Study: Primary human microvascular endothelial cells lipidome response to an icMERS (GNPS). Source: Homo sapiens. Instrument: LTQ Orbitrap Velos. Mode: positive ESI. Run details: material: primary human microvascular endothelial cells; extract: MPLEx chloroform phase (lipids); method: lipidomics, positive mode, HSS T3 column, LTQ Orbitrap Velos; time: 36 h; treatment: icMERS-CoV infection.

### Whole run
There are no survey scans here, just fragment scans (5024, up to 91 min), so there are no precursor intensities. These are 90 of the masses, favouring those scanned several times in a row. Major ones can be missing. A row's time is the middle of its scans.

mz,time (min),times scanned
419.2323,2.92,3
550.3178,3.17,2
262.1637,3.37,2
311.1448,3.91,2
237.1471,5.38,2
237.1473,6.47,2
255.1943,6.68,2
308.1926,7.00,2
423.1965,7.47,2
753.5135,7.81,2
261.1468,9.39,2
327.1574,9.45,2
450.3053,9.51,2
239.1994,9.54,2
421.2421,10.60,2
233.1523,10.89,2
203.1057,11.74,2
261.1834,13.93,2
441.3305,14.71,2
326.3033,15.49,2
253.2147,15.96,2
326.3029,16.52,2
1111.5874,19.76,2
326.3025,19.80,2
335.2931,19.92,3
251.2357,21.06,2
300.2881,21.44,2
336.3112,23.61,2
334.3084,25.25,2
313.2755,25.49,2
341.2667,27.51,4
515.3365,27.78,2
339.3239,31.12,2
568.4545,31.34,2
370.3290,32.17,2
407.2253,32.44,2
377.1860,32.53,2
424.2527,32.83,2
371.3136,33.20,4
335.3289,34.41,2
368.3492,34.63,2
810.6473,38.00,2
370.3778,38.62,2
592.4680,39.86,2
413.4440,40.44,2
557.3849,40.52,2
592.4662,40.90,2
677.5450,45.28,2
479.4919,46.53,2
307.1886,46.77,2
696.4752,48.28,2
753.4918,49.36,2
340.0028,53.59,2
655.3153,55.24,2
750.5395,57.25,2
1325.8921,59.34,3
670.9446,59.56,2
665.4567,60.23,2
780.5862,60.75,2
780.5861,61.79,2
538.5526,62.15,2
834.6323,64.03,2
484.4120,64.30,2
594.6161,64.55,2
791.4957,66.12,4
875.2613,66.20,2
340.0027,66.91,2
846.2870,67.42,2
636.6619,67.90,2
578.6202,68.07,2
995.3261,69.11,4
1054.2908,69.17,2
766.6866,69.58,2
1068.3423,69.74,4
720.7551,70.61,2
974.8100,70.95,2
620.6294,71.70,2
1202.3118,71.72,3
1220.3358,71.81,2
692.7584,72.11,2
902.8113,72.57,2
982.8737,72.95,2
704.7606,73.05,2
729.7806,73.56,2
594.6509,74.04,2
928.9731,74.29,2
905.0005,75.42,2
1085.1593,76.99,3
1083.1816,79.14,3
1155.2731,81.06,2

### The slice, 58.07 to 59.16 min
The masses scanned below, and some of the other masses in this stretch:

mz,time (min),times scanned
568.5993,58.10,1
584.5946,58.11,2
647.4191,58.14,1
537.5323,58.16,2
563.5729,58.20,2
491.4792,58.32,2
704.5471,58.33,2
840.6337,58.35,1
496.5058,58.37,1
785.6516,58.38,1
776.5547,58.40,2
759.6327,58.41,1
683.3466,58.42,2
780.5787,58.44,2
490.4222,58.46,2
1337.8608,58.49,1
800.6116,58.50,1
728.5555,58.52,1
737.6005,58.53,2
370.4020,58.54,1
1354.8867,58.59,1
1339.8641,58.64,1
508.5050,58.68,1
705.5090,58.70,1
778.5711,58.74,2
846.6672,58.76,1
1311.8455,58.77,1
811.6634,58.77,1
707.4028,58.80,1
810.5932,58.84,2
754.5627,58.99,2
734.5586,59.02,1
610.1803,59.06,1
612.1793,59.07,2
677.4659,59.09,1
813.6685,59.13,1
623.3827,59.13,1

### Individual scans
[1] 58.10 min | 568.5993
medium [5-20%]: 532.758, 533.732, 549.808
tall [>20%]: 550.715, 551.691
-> Tentative composition C37H78NO2+. This scan alone may not settle the call.

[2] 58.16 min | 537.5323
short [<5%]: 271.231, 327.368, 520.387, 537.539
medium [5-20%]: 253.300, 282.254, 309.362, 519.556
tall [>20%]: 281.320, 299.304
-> Tentatively N-[2-(hexadecanoylamino)ethyl]hexadecanamide, CCCCCCCCCCCCCCCC(=O)NCCNC(=O)CCCCCCCCCCCCCCC or a related isomer (C34H68N2O2, [M+H]+). This scan alone may not settle the call. Estimated probability 0.52.
Assigned peaks: 281.320 C20H41+; 299.304 C18H39N2O+; 537.539 precursor

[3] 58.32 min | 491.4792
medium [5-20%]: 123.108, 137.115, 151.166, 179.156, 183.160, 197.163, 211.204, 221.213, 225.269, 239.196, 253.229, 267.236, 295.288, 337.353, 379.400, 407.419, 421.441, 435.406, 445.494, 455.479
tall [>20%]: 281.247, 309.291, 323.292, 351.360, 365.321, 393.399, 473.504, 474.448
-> Tentative composition C33H63O2+. This scan alone may not settle the call. Some main peaks are unassigned, so the spectrum may be mixed.

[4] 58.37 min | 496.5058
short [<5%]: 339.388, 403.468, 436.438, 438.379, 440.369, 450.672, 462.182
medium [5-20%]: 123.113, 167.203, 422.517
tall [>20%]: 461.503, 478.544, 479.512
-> Tentative composition C32H66NO2+. This scan alone may not settle the call.

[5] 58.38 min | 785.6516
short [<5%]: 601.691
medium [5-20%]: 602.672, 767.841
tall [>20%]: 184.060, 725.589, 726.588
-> Tentative composition C45H90N2O6P+.

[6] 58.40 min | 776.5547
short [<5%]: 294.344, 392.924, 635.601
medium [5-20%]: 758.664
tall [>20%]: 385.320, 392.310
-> The ion is C45H79NO7P+. This scan alone may not settle the call.

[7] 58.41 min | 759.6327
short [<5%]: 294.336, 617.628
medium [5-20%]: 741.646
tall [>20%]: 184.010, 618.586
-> Tentative composition C43H88N2O6P+.

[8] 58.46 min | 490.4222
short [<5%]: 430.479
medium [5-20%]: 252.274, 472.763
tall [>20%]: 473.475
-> Tentative composition C31H56NO3+. Some main peaks are unassigned, so the spectrum may be mixed.

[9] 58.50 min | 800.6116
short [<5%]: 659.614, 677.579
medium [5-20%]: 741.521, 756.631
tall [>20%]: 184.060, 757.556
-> A weak lead: PE 40:2, C45H86NO8P, [M+H]+. Estimated probability 0.70.
Assigned peaks: 184.060 C8H10NO4+; 757.556 C42H80NO8P+•

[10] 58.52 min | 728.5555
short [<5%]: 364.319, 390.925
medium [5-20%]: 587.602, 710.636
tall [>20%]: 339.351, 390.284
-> Tentative composition C41H79NO7P+. This scan alone may not settle the call.

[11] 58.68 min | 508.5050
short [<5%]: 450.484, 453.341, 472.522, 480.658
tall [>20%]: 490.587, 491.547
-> Reads as inorganic or metal-containing ion. Estimated probability 0.65.

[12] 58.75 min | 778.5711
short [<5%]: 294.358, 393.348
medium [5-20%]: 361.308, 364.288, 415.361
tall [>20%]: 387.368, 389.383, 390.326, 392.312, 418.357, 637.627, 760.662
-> A weak lead: PE 40:4, C45H82NO8P, [M+H-H2O]+.

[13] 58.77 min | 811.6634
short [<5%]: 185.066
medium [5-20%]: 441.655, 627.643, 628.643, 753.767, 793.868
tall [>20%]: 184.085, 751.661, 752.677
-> Tentative composition C47H92N2O6P+. This scan alone may not settle the call.

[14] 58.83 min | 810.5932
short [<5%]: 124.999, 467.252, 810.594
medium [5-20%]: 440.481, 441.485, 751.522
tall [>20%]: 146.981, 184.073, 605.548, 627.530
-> Tentative composition C44H86NNaO8P+. This scan alone may not settle the call. Estimated probability 0.80.
Assigned peaks: 146.981 C2H5NaO4P+; 440.481 C29H62NO+; 605.548 C39H73O4+; 751.522 C41H77NaO8P+ loss of C3H9N; 810.594 precursor

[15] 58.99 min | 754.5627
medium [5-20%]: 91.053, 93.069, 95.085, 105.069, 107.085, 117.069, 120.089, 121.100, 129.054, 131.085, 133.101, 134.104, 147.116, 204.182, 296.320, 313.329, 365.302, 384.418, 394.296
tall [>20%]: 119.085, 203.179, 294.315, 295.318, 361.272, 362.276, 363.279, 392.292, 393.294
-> By mass alone: 147.116 C11H15+, 133.101 C10H13+, 131.085 C10H11+, 129.054 C6H9O3+, 121.100 C9H13+, 119.085 C9H11+, 117.069 C9H9+, 107.085 C8H11+, 105.069 C8H9+, 95.085 C7H11+, 93.069 C7H9+, 91.053 C7H7+.

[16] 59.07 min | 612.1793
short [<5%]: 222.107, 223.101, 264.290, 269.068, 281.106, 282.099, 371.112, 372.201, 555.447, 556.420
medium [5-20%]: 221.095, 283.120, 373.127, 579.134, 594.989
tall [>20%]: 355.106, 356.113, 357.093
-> Reads as siloxane background ion. This scan alone may not settle the call. Estimated probability 0.93.

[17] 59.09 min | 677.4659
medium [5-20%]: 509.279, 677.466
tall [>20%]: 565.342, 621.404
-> Tentative composition C43H66O4P+. Estimated probability 0.52.
Assigned peaks: 509.279 C31H42O4P+; 565.342 C35H50O4P+; 621.404 C39H58O4P+ loss of C4H8; 677.466 precursor

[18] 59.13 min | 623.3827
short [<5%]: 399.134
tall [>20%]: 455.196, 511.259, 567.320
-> Candidate ion formulas, none certain: C38H56O5P+, score 0.55. The first would be C38H55O5P as [M+H]+. Assuming C38H56O5P+: fragment formulas: 567.320 C34H48O5P+, 511.259 C30H40O5P+, 455.196 C26H32O5P+, 399.134 C22H24O5P+. Losses from the precursor: C4H8 to 567.320.

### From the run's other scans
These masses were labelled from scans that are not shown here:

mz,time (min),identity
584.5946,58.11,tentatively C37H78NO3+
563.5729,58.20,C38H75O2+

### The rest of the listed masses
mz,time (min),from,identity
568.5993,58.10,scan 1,tentatively C37H78NO2+
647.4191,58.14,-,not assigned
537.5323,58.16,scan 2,"tentatively N-[2-(hexadecanoylamino)ethyl]hexadecanamide or an isomer, C34H68N2O2 [M+H]+, usually a lab contaminant"
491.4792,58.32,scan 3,tentatively C33H63O2+ (the spectrum may be mixed)
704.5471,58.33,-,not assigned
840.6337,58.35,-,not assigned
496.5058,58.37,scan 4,tentatively C32H66NO2+
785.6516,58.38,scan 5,tentatively C45H90N2O6P+
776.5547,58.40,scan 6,probably C45H79NO7P+
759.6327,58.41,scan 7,tentatively C43H88N2O6P+
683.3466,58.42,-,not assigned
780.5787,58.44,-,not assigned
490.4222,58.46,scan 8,tentatively C31H56NO3+ (the spectrum may be mixed)
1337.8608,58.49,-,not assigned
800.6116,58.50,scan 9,"tentatively PE 40:2, C45H86NO8P [M+H]+"
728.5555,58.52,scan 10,tentatively C41H79NO7P+
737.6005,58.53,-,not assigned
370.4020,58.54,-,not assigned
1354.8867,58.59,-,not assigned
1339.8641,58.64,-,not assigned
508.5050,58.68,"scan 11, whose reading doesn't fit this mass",not assigned
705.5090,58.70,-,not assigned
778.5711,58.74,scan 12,"tentatively PE 40:4, C45H82NO8P [M+H-H2O]+"
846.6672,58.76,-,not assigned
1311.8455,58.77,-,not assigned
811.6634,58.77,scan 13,tentatively C47H92N2O6P+
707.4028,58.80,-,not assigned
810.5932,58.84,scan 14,tentatively C44H86NNaO8P+
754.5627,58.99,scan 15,not assigned
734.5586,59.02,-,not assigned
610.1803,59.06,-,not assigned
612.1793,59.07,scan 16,probably a siloxane background ion
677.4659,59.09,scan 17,tentatively C43H66O4P+
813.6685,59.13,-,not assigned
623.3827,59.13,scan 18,not assigned